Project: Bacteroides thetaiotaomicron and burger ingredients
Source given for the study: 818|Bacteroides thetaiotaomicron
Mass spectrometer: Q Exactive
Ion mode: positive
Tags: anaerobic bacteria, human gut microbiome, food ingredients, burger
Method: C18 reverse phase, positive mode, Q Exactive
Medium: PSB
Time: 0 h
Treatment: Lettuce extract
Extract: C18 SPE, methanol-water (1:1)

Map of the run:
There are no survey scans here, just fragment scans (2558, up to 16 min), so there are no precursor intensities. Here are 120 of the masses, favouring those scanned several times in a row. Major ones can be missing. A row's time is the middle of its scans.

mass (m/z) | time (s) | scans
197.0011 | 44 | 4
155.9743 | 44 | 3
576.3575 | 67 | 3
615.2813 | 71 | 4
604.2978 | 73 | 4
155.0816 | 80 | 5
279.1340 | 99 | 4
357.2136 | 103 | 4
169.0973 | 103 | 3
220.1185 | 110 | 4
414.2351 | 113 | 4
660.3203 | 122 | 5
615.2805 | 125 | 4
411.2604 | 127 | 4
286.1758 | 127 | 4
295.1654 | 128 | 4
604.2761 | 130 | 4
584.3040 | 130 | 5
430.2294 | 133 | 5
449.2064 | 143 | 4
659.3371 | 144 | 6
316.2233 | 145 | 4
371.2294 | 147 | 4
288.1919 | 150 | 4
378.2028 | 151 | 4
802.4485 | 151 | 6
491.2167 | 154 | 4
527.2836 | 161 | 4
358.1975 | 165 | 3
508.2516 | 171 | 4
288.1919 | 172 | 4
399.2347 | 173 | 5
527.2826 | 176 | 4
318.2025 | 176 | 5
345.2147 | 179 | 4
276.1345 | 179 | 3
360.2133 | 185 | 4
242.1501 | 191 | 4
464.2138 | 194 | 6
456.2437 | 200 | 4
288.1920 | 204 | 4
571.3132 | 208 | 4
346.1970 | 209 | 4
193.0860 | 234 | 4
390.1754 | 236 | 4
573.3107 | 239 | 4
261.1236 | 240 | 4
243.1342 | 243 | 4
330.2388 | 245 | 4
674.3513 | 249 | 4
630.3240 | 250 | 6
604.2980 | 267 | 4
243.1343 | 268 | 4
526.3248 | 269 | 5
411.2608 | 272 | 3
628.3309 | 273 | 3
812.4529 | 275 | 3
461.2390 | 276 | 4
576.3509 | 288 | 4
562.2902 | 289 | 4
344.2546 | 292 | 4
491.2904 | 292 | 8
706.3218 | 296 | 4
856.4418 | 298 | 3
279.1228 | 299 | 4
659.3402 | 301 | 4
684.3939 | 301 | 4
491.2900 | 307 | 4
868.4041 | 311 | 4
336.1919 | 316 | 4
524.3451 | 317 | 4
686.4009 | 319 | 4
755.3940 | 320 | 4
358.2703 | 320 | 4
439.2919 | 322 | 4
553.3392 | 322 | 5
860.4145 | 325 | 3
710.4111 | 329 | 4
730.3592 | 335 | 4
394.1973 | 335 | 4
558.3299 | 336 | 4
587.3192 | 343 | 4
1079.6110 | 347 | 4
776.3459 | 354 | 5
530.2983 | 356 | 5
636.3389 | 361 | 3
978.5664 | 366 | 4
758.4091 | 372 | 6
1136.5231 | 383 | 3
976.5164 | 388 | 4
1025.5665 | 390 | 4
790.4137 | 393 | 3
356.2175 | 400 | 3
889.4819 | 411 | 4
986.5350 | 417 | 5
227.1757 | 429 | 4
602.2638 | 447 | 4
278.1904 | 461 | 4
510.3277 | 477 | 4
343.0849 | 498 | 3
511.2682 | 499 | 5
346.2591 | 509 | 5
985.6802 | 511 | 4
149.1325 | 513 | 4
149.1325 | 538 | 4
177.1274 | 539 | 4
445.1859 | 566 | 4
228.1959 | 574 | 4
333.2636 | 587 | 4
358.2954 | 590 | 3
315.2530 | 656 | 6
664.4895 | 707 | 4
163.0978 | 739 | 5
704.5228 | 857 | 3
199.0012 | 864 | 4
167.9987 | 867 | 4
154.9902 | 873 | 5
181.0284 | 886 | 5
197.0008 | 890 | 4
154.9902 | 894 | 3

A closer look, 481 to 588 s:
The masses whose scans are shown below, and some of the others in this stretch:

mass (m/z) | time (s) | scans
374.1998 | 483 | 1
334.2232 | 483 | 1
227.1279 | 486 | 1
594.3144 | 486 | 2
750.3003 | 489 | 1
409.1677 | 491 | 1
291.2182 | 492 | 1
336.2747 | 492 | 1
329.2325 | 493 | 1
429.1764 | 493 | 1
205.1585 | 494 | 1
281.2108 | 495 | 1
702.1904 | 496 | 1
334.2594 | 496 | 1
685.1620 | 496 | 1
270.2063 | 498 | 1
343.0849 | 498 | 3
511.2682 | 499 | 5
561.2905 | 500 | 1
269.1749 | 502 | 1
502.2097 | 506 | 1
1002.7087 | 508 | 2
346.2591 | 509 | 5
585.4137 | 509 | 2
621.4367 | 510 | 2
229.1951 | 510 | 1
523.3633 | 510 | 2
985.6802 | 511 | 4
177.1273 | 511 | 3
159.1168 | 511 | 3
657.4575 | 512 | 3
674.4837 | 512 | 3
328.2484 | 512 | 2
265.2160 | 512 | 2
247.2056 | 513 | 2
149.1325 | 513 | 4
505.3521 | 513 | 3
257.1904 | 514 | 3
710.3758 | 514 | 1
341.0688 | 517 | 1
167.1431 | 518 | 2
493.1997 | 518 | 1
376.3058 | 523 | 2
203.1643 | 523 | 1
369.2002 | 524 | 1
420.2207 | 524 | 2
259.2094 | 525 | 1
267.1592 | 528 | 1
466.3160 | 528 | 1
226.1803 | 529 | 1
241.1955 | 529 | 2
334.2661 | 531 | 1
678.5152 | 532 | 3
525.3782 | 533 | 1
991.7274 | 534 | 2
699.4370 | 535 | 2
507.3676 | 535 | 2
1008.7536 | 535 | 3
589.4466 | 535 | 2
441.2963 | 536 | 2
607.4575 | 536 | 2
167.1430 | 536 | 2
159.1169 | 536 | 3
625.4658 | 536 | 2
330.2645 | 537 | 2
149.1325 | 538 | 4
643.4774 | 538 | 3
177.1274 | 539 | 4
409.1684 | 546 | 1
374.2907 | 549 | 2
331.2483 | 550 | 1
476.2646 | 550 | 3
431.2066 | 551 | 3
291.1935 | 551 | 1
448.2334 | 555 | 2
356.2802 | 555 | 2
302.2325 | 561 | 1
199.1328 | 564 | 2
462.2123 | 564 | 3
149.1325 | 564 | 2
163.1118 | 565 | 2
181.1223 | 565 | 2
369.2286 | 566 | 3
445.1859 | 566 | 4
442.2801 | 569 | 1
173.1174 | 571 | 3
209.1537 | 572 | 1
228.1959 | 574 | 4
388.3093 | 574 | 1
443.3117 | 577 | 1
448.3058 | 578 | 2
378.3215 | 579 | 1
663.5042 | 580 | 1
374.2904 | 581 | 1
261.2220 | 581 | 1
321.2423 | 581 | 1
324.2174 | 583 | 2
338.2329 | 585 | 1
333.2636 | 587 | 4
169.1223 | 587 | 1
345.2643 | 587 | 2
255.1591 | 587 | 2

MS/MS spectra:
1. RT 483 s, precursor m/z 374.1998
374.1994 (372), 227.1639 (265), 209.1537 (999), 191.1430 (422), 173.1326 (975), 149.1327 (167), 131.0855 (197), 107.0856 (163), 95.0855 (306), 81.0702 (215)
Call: Ranked ion formulas (unconfirmed): C18H32NO5S+ 0.76. The first would be C18H31NO5S as [M+H]+. Assuming C18H32NO5S+: assigned product ions: 227.1639 C13H23O3+, 209.1537 C13H21O2+, 191.1430 C13H19O+, 173.1326 C13H17+, 149.1327 C11H17+, 131.0855 C10H11+, 107.0856 C8H11+, 95.0855 C7H11+, 81.0702 C6H9+. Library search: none.

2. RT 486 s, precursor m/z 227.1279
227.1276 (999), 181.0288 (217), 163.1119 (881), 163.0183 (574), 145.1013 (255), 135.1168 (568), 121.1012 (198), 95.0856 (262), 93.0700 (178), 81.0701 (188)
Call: Ion C12H19O4+, likely [M+H]+ of C12H18O4; structure open. Estimated probability 0.88.
Assigned peaks:
81.0701 = C6H9+
93.0700 = C7H9+
95.0856 = C7H11+
121.1012 = C9H13+
135.1168 = C10H15+ (C2H4O4 lost)
145.1013 = C11H13+
163.1119 = C11H15O+ (CH2O2 + H2O lost)
227.1276 = precursor

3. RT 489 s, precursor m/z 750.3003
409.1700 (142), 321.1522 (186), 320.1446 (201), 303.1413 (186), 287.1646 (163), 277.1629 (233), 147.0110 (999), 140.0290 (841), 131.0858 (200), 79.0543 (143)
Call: Small ions: 131.0858 C10H11+, 79.0543 C6H7+. Formula: undetermined. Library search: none.

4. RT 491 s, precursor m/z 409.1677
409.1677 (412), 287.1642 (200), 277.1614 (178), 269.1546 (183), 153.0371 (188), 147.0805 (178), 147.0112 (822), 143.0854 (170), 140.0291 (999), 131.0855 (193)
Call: Small ions: 143.0854 C11H11+, 131.0855 C10H11+. Formula: undetermined. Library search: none.

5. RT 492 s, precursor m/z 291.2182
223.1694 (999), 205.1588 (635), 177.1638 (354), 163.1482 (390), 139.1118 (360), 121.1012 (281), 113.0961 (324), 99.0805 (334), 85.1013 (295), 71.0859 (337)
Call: Small ions: 113.0961 C7H13O+, 99.0805 C6H11O+, 85.1013 C6H13+, 71.0859 C5H11+. Formula: undetermined. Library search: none. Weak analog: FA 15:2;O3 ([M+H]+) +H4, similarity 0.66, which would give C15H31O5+.

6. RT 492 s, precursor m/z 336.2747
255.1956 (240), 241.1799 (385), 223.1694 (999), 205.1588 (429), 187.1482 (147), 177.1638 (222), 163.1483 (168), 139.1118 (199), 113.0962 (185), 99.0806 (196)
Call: Ion C17H38NO5+, likely [M+NH4]+ of C17H34O5; structure open. Estimated probability 0.78.
Assigned peaks:
99.0806 = C6H11O+
113.0962 = C7H13O+
139.1118 = C9H15O+
163.1483 = C12H19+
177.1638 = C13H21+
205.1588 = C14H21O+
223.1694 = C14H23O2+
241.1799 = C14H25O3+
255.1956 = C15H27O3+

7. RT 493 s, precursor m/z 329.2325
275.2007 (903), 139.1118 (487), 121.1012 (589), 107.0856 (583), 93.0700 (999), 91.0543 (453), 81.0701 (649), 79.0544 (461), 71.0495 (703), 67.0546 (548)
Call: Ion C18H33O5+, likely [M+H]+ of C18H32O5; structure open. Estimated probability 0.83.
Assigned peaks:
67.0546 = C5H7+
71.0495 = C4H7O+
79.0544 = C6H7+
81.0701 = C6H9+
91.0543 = C7H7+
93.0700 = C7H9+
107.0856 = C8H11+
121.1012 = C9H13+
139.1118 = C9H15O+
275.2007 = C18H27O2+ (3 H2O lost)

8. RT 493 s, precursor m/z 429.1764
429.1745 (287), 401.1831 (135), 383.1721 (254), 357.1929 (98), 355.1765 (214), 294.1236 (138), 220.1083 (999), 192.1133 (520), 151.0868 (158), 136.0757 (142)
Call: Best ion formula, uncertain: C21H25N4O6+. Estimated probability 0.59.
Assigned peaks:
136.0757 = C8H10NO+
151.0868 = C8H11N2O+
192.1133 = C10H14N3O+
220.1083 = C11H14N3O2+
294.1236 = C17H16N3O2+
355.1765 = C19H23N4O3+ (C2H2O3 lost)
357.1929 = C19H25N4O3+ (C2O3 lost)
383.1721 = C20H23N4O4+ (CH2O2 lost)
401.1831 = C20H25N4O5+ (CO lost)
429.1745 = precursor

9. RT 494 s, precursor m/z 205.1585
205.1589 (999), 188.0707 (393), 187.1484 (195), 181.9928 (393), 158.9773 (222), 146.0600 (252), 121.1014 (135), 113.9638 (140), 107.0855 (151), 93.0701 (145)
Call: Ion formula C14H21O+; adduct and structure open.

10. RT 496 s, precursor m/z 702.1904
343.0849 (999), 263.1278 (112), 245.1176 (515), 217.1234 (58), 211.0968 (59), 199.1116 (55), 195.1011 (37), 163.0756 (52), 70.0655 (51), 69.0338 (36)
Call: Ion C30H40NO14S2+, likely [2M+NH4]+ of C15H18O7S; structure open. This ion alone may not settle the call. Estimated probability 0.71.
Assigned peaks:
70.0655 = C4H8N+
163.0756 = C10H11O2+
199.1116 = C14H15O+
211.0968 = C11H15O4+
245.1176 = C15H17O3+
263.1278 = C15H19O4+
343.0849 = C15H19O7S+

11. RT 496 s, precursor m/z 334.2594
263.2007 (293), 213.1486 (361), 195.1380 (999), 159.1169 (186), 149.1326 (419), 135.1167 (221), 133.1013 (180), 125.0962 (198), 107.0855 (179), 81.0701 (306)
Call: Ion formula C17H36NO5+; adduct and structure open. Estimated probability 0.99.
Assigned peaks:
81.0701 = C6H9+
107.0855 = C8H11+
125.0962 = C8H13O+
133.1013 = C10H13+
135.1167 = C10H15+
149.1326 = C11H17+
159.1169 = C12H15+
263.2007 = C17H27O2+

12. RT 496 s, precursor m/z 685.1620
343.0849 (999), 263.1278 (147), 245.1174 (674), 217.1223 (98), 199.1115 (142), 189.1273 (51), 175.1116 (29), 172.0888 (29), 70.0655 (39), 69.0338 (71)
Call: Comes out with scan 10, and the two masses fit one molecule, C15H18O7S, as [2M+NH4]+ there and [2M+H]+ here. That would make the ion C30H37O14S2+.
Assigned peaks:
69.0338 = C4H5O+
189.1273 = C13H17O+
199.1115 = C14H15O+
217.1223 = C14H17O2+
245.1174 = C15H17O3+
263.1278 = C15H19O4+
343.0849 = C15H19O7S+

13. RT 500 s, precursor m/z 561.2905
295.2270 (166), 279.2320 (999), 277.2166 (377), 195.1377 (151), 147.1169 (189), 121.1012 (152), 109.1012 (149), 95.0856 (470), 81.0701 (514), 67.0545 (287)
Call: Small ions: 147.1169 C11H15+, 121.1012 C9H13+, 109.1012 C8H13+, 95.0856 C7H11+, 81.0701 C6H9+, 67.0545 C5H7+. Formula: undetermined. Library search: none.

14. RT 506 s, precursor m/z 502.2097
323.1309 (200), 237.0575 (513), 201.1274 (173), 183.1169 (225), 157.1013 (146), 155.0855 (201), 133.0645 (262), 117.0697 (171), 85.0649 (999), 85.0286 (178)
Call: Small ions: 157.1013 C12H13+, 155.0855 C12H11+, 117.0697 C9H9+, 85.0649 C5H9O+, 85.0286 C4H5O2+. Ranked ion formulas (unconfirmed): C23H36NO9S+ 0.15. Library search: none.

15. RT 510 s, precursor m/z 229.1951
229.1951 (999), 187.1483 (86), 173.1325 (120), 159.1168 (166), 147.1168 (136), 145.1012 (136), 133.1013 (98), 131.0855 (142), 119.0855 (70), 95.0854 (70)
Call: Neutral losses: C3H6 to 187.1483, C4H8 to 173.1325. Small ions: 173.1325 C13H17+, 159.1168 C12H15+, 147.1168 C11H15+, 145.1012 C11H13+, 133.1013 C10H13+, 131.0855 C10H11+, 119.0855 C9H11+, 95.0854 C7H11+. Formula: undetermined. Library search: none.

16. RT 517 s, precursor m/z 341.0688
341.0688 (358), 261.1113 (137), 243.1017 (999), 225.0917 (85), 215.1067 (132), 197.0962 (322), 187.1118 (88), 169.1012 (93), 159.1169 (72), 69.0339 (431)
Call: Ion C15H17O7S+, likely [M+H]+ of C15H16O7S; structure open. Estimated probability 0.81.
Possible structures for C15H16O7S [M+H]+ (probability):
C=C1C(=O)OC2C3C(C)=CC(=O)C3=C(C)CC(OS(=O)(=O)O)C12 (0.27)
C=C1C(=O)OC2CC(C)=C3C(=O)C=C(C)C3C(OS(=O)(=O)O)C12 (in silico) (0.03)
something else (0.70)
Assigned peaks:
69.0339 = C4H5O+
159.1169 = C12H15+
169.1012 = C13H13+
187.1118 = C13H15O+
197.0962 = C14H13O+
215.1067 = C14H15O2+
243.1017 = C15H15O3+ (H2O4S lost)
261.1113 = C15H17O4+ (SO3 lost)
341.0688 = precursor

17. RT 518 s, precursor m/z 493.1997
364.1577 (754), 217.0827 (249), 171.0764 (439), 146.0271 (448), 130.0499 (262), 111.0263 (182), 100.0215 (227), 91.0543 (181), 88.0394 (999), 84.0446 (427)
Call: Neutral losses: C5H7NO3 to 364.1577. Small ions: 171.0764 C7H11N2O3+, 130.0499 C5H8NO3+, 91.0543 C7H7+, 88.0394 C3H6NO2+, 84.0446 C4H6NO+. Often a marker: 91.0543 (benzyl or tropylium), 84.0446 (glutamate or glutamine fragment); isomers are possible. Ranked ion formulas (unconfirmed): C24H33N2O7S+ 0.35. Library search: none.

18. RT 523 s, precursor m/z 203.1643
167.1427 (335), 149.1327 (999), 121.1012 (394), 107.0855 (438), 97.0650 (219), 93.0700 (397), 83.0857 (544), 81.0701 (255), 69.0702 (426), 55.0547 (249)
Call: Neutral losses: 2 H2O to 167.1427, 3 H2O to 149.1327. Small ions: 83.0857 C6H11+, 69.0702 C5H9+, 55.0547 C4H7+. Formula: undetermined. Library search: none.

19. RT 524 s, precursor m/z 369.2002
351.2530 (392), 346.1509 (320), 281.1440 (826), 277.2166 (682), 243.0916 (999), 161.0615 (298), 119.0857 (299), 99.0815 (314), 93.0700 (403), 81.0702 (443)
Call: Small ions: 119.0857 C9H11+, 93.0700 C7H9+, 81.0702 C6H9+. Formula: undetermined. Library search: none.

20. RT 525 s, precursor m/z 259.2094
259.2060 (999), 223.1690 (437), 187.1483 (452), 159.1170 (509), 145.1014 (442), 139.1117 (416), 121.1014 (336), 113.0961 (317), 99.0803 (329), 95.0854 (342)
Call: Small ions: 113.0961 C7H13O+, 99.0803 C6H11O+. Formula: undetermined. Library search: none.

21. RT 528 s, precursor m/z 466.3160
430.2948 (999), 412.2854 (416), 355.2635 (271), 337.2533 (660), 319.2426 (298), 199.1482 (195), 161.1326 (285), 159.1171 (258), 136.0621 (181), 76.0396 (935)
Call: Tentatively glycohyocholic acid, CC(CCC(=O)NCC(=O)O)C1CCC2C3C(O)C(O)C4CC(O)CCC4(C)C3CCC12C (C26H43NO6, [M+H]+). Estimated probability 0.67.
Possible structures for C26H43NO6 [M+H]+ (probability):
glycohyocholic acid, CC(CCC(=O)NCC(=O)O)C1CCC2C3C(O)C(O)C4CC(O)CCC4(C)C3CCC12C (0.67)
something else (0.33)
Assigned peaks:
76.0396 = C2H6NO2+
159.1171 = C12H15+
161.1326 = C12H17+
199.1482 = C15H19+
319.2426 = C24H31+
337.2533 = C24H33O+
355.2635 = C24H35O2+
412.2854 = C26H38NO3+ (3 H2O lost)
430.2948 = C26H40NO4+ (2 H2O lost)

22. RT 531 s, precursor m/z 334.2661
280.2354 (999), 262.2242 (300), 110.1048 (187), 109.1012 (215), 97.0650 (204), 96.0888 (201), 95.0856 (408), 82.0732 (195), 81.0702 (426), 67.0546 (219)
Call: Neutral losses: 3 H2O to 280.2354. Small ions: 109.1012 C8H13+, 97.0650 C6H9O+, 95.0856 C7H11+, 81.0702 C6H9+, 67.0546 C5H7+. Formula: undetermined. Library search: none.

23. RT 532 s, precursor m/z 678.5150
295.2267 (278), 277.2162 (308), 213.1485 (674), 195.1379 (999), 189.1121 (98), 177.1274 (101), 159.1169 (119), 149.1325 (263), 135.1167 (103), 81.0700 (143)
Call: Ion C36H72NO10+, likely [M+NH4]+ of C36H68O10; structure open. Estimated probability 0.74.
Assigned peaks:
81.0700 = C6H9+
135.1167 = C10H15+
149.1325 = C11H17+
159.1169 = C12H15+
177.1274 = C12H17O+
189.1121 = C9H17O4+
195.1379 = C12H19O2+
213.1485 = C12H21O3+
277.2162 = C18H29O2+
295.2267 = C18H31O3+

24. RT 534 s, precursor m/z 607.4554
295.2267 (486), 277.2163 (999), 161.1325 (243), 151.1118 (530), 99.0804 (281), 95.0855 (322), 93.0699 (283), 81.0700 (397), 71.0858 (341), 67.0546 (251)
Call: Best ion formula, uncertain: C36H63O7+. This ion alone may not settle the call. Estimated probability 0.79.
Assigned peaks:
67.0546 = C5H7+
71.0858 = C5H11+
81.0700 = C6H9+
93.0699 = C7H9+
95.0855 = C7H11+
99.0804 = C6H11O+
151.1118 = C10H15O+
161.1325 = C12H17+
277.2163 = C18H29O2+
295.2267 = C18H31O3+

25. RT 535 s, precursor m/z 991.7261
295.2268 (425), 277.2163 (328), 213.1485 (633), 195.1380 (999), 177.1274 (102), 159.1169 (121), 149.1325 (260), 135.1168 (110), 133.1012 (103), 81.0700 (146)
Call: Small ions: 159.1169 C12H15+, 149.1325 C11H17+, 135.1168 C10H15+, 133.1012 C10H13+, 81.0700 C6H9+. Formula: undetermined. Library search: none.

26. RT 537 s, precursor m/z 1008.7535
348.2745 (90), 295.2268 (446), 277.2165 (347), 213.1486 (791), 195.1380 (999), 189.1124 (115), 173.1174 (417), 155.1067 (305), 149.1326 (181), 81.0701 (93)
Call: Small ions: 173.1174 C9H17O3+, 155.1067 C9H15O2+, 149.1326 C11H17+, 81.0701 C6H9+. Formula: undetermined. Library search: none.

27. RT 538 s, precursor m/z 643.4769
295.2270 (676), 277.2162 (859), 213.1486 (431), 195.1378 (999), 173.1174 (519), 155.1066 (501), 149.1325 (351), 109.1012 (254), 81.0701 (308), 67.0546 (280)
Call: Best ion formula, uncertain: C36H67O9+. This ion alone may not settle the call. Estimated probability 0.58.
Assigned peaks:
67.0546 = C5H7+
81.0701 = C6H9+
109.1012 = C8H13+
149.1325 = C11H17+
155.1066 = C9H15O2+
173.1174 = C9H17O3+
195.1378 = C12H19O2+
213.1486 = C12H21O3+
277.2162 = C18H29O2+
295.2270 = C18H31O3+

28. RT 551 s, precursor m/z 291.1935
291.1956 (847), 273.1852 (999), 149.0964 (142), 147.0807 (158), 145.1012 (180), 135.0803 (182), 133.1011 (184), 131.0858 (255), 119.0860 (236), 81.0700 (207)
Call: Small ions: 135.0803 C9H11O+, 133.1011 C10H13+, 81.0700 C6H9+. Formula: undetermined. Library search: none.

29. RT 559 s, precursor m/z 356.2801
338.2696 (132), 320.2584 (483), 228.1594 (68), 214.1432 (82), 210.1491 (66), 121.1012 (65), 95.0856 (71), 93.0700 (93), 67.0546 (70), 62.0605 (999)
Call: A weak lead: NAE 18:2;O2, C20H37NO4, [M+H]+. Estimated probability 0.78.
Assigned peaks:
62.0605 = C2H8NO+
67.0546 = C5H7+
93.0700 = C7H9+
95.0856 = C7H11+
121.1012 = C9H13+
210.1491 = C12H20NO2+
214.1432 = C11H20NO3+
228.1594 = C12H22NO3+
320.2584 = C20H34NO2+ (2 H2O lost)
338.2696 = C20H36NO3+ (H2O lost)

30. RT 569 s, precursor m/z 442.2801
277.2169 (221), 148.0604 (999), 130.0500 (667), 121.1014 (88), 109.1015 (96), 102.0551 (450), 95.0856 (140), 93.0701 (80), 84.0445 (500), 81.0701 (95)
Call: Ion C23H40NO7+, likely [M+H]+ of C23H39NO7; structure open. Estimated probability 0.75.
Assigned peaks:
81.0701 = C6H9+
84.0445 = C4H6NO+
93.0701 = C7H9+
95.0856 = C7H11+
102.0551 = C4H8NO2+
109.1015 = C8H13+
121.1014 = C9H13+
130.0500 = C5H8NO3+
148.0604 = C5H10NO4+
277.2169 = C18H29O2+

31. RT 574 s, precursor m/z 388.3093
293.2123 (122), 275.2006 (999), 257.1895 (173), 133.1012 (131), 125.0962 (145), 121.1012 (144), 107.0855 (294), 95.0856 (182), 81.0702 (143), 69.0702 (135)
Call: Small ions: 133.1012 C10H13+, 125.0962 C8H13O+, 121.1012 C9H13+, 107.0855 C8H11+, 95.0856 C7H11+, 81.0702 C6H9+, 69.0702 C5H9+. Formula: undetermined. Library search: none.

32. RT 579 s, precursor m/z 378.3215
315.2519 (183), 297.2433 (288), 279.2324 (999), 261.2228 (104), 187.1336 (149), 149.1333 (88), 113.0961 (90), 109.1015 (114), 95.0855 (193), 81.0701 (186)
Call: Ion C20H44NO5+, likely [M+NH4]+ of C20H40O5; structure open. Estimated probability 0.82.
Assigned peaks:
81.0701 = C6H9+
95.0855 = C7H11+
109.1015 = C8H13+
113.0961 = C7H13O+
149.1333 = C11H17+
187.1336 = C10H19O3+
279.2324 = C18H31O2+
297.2433 = C18H33O3+
315.2519 = C18H35O4+

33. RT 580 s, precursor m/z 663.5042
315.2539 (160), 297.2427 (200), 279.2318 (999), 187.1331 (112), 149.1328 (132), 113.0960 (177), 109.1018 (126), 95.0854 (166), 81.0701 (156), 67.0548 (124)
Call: Ranked ion formulas (unconfirmed): C36H71O10+ 0.79. The first would be C36H70O10 as [M+H]+. Assuming C36H71O10+: assigned ions: 315.2539 C18H35O4+, 297.2427 C18H33O3+, 279.2318 C18H31O2+, 187.1331 C10H19O3+, 149.1328 C11H17+, 113.0960 C7H13O+, 109.1018 C8H13+, 95.0854 C7H11+, 81.0701 C6H9+, 67.0548 C5H7+. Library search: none.

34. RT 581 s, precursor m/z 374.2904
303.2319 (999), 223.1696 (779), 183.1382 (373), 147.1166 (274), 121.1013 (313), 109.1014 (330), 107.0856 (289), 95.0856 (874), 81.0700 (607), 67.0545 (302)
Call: Ion C20H40NO5+, likely [M+NH4]+ of C20H36O5; structure open. Estimated probability 0.96.
Assigned peaks:
67.0545 = C5H7+
81.0700 = C6H9+
95.0856 = C7H11+
107.0856 = C8H11+
109.1014 = C8H13+
121.1013 = C9H13+
147.1166 = C11H15+
183.1382 = C11H19O2+
303.2319 = C20H31O2+

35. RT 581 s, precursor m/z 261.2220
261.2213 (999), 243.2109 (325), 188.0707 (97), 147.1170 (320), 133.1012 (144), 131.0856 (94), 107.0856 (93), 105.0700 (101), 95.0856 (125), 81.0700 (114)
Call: Formula only (level 4): ion C18H29O+; adduct uncertain.
Assigned peaks:
81.0700 = C6H9+
95.0856 = C7H11+
105.0700 = C8H9+
107.0856 = C8H11+
131.0856 = C10H11+
133.1012 = C10H13+
147.1170 = C11H15+
243.2109 = C18H27+ (H2O lost)
261.2213 = precursor

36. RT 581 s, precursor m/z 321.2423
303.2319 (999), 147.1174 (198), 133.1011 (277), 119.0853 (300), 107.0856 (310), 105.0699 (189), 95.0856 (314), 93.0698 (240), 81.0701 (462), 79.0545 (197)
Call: Elutes with scan 34, and together they fit one molecule, C20H36O5, as [M+NH4]+ there and [M+H-2H2O]+ here. The ion is then C20H33O3+.
Assigned peaks:
79.0545 = C6H7+
81.0701 = C6H9+
93.0698 = C7H9+
95.0856 = C7H11+
105.0699 = C8H9+
107.0856 = C8H11+
119.0853 = C9H11+
133.1011 = C10H13+
147.1174 = C11H15+
303.2319 = C20H31O2+ (H2O lost)

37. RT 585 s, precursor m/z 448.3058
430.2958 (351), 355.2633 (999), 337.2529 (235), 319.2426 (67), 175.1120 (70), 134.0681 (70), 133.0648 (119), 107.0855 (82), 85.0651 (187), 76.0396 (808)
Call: Ion formula C26H42NO5+; adduct and structure open. Estimated probability 1.00.
Assigned peaks:
76.0396 = C2H6NO2+
85.0651 = C5H9O+
107.0855 = C8H11+
133.0648 = C9H9O+
175.1120 = C12H15O+
319.2426 = C24H31+
337.2529 = C24H33O+
355.2633 = C24H35O2+ (C2H7NO3 lost)
430.2958 = C26H40NO4+ (H2O lost)

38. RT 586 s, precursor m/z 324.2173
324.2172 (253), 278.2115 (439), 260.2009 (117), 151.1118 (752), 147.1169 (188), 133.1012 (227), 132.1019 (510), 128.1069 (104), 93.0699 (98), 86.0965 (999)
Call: [M+H]+, C18H29NO4, CCC=CCC1C(=O)CCC1CC(=O)NC(C(=O)O)C(C)CC, JA-L-Ile [level 2] Stereochemistry is not determined.
Assigned peaks:
86.0965 = C5H12N+
93.0699 = C7H9+
128.1069 = C7H14NO+
132.1019 = C6H14NO2+
133.1012 = C10H13+
147.1169 = C11H15+
151.1118 = C10H15O+
260.2009 = C17H26NO+ (CH2O2 + H2O lost)
278.2115 = C17H28NO2+ (CH2O2 lost)
324.2172 = precursor

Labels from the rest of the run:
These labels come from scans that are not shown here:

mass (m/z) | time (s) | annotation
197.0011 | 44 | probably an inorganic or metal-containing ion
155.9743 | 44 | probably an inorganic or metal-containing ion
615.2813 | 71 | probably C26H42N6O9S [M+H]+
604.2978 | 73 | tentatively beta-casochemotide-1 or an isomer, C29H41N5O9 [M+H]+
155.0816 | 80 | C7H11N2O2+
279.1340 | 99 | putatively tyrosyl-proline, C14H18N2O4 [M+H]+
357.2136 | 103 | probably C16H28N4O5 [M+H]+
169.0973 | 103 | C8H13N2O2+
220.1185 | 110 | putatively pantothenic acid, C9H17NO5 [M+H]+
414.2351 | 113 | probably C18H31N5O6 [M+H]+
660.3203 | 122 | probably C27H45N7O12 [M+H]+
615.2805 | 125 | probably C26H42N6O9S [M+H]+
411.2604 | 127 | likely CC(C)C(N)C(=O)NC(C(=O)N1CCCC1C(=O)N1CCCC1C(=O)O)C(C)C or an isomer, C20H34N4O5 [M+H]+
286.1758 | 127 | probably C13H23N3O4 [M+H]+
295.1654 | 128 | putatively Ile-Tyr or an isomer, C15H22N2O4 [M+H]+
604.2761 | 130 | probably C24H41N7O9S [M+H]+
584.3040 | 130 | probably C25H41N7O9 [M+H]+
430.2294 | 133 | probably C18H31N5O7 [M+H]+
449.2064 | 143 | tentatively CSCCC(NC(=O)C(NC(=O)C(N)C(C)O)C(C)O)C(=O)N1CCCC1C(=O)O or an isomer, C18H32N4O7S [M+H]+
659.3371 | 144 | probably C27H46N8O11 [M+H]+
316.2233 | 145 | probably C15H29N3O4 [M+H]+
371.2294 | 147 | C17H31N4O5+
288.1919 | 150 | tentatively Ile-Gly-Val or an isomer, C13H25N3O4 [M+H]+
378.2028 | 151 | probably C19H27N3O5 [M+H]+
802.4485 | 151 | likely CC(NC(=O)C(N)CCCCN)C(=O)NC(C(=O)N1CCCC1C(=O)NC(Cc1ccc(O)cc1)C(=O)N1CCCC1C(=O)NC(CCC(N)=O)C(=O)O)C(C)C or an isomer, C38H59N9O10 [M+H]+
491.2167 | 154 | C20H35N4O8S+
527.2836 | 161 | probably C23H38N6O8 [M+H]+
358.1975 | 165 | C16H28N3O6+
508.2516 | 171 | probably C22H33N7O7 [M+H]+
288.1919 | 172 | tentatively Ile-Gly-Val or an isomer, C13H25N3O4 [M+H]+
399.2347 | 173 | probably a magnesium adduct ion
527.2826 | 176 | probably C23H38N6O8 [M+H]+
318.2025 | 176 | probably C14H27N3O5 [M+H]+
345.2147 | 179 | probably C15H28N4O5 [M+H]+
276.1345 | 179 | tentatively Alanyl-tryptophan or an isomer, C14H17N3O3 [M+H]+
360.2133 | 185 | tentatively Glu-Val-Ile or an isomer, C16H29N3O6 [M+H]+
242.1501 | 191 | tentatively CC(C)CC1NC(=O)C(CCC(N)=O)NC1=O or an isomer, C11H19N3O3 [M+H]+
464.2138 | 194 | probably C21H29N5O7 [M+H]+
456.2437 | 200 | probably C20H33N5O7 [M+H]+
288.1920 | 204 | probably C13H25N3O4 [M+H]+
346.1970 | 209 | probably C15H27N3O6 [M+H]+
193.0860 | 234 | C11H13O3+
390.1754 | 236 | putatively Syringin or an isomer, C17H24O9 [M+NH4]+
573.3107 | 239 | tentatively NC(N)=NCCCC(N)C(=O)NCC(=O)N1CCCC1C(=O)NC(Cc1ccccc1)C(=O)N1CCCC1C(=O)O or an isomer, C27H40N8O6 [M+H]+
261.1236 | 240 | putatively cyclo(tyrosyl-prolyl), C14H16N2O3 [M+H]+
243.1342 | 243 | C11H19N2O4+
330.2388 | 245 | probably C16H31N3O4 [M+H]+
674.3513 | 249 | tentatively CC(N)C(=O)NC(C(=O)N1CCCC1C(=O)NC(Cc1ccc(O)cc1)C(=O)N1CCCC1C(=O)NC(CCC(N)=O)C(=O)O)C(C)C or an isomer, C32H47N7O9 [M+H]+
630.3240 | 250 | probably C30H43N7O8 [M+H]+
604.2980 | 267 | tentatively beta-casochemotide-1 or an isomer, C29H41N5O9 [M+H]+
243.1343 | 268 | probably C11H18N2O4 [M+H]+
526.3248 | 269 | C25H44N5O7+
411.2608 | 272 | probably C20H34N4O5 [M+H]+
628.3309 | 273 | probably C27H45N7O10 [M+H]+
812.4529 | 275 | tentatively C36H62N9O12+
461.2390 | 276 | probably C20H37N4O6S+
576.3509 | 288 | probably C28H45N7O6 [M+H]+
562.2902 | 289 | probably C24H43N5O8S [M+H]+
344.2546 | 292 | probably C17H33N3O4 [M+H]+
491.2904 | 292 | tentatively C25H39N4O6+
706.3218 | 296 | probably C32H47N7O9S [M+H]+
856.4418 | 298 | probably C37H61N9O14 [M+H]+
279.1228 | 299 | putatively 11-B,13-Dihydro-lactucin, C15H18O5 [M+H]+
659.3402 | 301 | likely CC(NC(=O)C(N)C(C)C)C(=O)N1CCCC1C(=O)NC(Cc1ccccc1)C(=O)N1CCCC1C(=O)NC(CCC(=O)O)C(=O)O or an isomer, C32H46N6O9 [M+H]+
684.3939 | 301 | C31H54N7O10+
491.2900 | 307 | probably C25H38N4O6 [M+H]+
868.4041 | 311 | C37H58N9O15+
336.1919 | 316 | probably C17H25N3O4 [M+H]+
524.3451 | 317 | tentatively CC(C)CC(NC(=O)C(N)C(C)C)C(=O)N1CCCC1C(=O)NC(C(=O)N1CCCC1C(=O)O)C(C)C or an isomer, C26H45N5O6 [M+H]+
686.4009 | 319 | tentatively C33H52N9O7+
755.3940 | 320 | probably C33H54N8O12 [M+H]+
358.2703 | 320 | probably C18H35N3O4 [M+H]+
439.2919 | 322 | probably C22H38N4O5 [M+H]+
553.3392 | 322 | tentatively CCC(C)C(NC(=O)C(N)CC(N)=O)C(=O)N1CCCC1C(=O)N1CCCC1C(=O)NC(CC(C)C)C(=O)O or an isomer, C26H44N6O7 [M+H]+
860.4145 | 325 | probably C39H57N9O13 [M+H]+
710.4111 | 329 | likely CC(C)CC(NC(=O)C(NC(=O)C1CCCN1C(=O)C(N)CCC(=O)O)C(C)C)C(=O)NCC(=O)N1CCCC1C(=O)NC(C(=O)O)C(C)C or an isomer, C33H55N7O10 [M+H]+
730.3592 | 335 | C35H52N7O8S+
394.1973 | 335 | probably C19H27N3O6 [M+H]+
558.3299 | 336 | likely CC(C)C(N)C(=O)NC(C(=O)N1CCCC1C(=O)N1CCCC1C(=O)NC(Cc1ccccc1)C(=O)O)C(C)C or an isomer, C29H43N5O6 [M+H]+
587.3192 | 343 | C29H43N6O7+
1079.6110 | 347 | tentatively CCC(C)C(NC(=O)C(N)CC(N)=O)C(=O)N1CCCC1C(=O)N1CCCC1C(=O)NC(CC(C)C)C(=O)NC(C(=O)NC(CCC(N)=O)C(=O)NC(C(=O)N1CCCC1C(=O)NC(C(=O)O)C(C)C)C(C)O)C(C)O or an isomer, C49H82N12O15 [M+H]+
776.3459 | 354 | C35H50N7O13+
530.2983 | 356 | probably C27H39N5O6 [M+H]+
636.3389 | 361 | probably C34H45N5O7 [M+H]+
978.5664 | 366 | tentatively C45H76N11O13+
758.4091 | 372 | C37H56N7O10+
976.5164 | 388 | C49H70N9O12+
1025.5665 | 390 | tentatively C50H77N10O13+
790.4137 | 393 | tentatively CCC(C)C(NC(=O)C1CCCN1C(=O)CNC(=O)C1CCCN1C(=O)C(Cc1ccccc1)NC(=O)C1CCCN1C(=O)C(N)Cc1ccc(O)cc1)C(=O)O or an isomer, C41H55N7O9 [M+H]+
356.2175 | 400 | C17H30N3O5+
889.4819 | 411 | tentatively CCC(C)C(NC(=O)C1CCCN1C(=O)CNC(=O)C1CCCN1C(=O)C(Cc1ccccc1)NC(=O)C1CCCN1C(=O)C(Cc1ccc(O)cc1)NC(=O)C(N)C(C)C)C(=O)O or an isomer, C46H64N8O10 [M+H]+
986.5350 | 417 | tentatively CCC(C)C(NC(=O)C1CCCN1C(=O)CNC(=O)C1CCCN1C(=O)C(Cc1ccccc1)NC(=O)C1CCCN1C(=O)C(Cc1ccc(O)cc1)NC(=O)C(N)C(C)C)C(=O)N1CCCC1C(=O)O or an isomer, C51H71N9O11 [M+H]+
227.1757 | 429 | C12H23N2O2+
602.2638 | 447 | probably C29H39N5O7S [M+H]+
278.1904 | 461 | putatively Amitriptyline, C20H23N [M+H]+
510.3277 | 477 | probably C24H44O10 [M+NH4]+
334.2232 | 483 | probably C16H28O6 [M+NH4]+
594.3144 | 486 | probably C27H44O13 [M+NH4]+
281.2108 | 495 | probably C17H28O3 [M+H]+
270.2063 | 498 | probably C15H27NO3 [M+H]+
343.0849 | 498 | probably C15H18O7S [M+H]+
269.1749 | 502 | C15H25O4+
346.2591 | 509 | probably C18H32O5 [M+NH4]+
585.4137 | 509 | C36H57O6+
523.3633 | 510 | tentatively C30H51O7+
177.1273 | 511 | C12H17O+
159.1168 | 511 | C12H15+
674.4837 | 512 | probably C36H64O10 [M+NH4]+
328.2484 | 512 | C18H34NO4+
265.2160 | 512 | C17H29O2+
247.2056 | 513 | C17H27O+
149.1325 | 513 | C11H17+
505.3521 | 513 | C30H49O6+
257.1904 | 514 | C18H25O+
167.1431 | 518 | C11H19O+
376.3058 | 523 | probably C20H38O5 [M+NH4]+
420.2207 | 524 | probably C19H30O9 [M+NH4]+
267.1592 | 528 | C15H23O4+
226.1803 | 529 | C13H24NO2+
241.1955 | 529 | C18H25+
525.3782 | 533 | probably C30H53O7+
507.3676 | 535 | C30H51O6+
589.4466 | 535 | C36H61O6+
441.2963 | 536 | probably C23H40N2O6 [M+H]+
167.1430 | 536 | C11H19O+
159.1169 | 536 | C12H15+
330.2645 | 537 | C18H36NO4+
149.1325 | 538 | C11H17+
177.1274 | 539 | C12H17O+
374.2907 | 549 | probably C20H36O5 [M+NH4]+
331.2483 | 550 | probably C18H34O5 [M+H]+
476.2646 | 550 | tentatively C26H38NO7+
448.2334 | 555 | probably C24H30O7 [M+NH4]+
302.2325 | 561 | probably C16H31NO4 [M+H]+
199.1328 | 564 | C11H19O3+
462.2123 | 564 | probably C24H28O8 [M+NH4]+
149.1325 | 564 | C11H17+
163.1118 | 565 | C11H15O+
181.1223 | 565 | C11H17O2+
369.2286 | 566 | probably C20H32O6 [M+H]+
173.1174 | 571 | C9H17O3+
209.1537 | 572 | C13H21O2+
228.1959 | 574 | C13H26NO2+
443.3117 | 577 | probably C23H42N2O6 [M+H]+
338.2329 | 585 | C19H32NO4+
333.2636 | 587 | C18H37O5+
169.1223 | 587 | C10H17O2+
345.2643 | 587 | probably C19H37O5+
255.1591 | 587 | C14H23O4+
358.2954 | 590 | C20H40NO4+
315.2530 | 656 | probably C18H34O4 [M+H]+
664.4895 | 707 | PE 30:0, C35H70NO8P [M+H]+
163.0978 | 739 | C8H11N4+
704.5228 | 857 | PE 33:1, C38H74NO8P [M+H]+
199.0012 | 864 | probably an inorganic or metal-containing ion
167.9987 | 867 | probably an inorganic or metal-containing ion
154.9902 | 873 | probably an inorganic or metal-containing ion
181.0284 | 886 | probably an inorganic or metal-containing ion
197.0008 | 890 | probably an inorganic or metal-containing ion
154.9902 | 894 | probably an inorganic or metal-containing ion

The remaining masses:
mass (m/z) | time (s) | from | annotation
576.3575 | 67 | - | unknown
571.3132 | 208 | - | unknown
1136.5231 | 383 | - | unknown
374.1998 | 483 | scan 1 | unknown
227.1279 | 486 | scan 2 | probably C12H18O4 [M+H]+
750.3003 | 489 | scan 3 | unknown
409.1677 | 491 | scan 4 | unknown
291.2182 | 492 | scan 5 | unknown
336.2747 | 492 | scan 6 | probably C17H34O5 [M+NH4]+
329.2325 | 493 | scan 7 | probably C18H32O5 [M+H]+
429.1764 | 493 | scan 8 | tentatively C21H25N4O6+
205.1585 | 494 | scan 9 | probably C14H21O+
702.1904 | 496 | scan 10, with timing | probably [2M+NH4]+ of the molecule that gives 343.0849 (C15H18O7S)
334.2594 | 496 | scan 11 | C17H36NO5+
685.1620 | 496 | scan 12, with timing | probably [2M+H]+ of the molecule that gives 343.0849 (C15H18O7S)
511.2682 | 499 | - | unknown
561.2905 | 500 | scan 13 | unknown
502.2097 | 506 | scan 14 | unknown
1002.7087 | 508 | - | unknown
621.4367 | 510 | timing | probably [M+H-2H2O]+ of the molecule that gives 674.4837 (C36H64O10)
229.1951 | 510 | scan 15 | unknown
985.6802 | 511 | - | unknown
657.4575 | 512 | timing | probably [M+H]+ of the molecule that gives 674.4837 (C36H64O10)
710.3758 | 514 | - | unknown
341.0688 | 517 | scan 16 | probably C15H16O7S [M+H]+
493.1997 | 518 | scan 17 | unknown
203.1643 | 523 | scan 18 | unknown
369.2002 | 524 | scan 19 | unknown
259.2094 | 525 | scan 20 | unknown
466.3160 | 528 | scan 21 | tentatively glycohyocholic acid, C26H43NO6 [M+H]+
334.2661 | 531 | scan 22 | unknown
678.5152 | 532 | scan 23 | probably C36H68O10 [M+NH4]+
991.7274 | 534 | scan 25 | unknown
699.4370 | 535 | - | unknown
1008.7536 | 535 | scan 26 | unknown
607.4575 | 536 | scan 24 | tentatively C36H63O7+
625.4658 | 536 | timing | probably [M+H-2H2O]+ of the molecule that gives 678.5152 (C36H68O10)
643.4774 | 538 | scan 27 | tentatively C36H67O9+
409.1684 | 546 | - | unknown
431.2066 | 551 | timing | probably [M+H]+ of the molecule that gives 448.2334 (C24H30O7)
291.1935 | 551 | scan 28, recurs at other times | unknown (perhaps background, or a peak's tail)
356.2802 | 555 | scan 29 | tentatively NAE 18:2;O2, C20H37NO4 [M+H]+
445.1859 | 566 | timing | probably [M+H]+ of the molecule that gives 462.2123 (C24H28O8)
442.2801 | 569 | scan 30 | probably C23H39NO7 [M+H]+
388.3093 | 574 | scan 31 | unknown
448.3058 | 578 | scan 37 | C26H42NO5+
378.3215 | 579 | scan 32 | probably C20H40O5 [M+NH4]+
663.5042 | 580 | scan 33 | unknown
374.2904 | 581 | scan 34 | probably C20H36O5 [M+NH4]+
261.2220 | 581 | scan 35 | C18H29O+
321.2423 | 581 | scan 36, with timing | probably [M+H-2H2O]+ of the molecule that gives 374.2904 (C20H36O5)
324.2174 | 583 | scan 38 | putatively JA-L-Ile or an isomer, C18H29NO4 [M+H]+

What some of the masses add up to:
- At 498 s, 3 masses probably come from one molecule, C15H18O7S: 343.0849 [M+H]+, 685.1620 [2M+H]+ and 702.1904 [2M+NH4]+.
- At 512 s, 3 masses probably come from one molecule, C36H64O10: 674.4837 [M+NH4]+, 657.4575 [M+H]+ and 621.4367 [M+H-2H2O]+.
- At 532 s, 2 masses probably come from one molecule, C36H68O10: 678.5152 [M+NH4]+ and 625.4658 [M+H-2H2O]+.
- At 555 s, 2 masses probably come from one molecule, C24H30O7: 448.2334 [M+NH4]+ and 431.2066 [M+H]+.
- At 564 s, 2 masses probably come from one molecule, C24H28O8: 462.2123 [M+NH4]+ and 445.1859 [M+H]+.
- At 581 s, 2 masses probably come from one molecule, C20H36O5: 374.2904 [M+NH4]+ and 321.2423 [M+H-2H2O]+.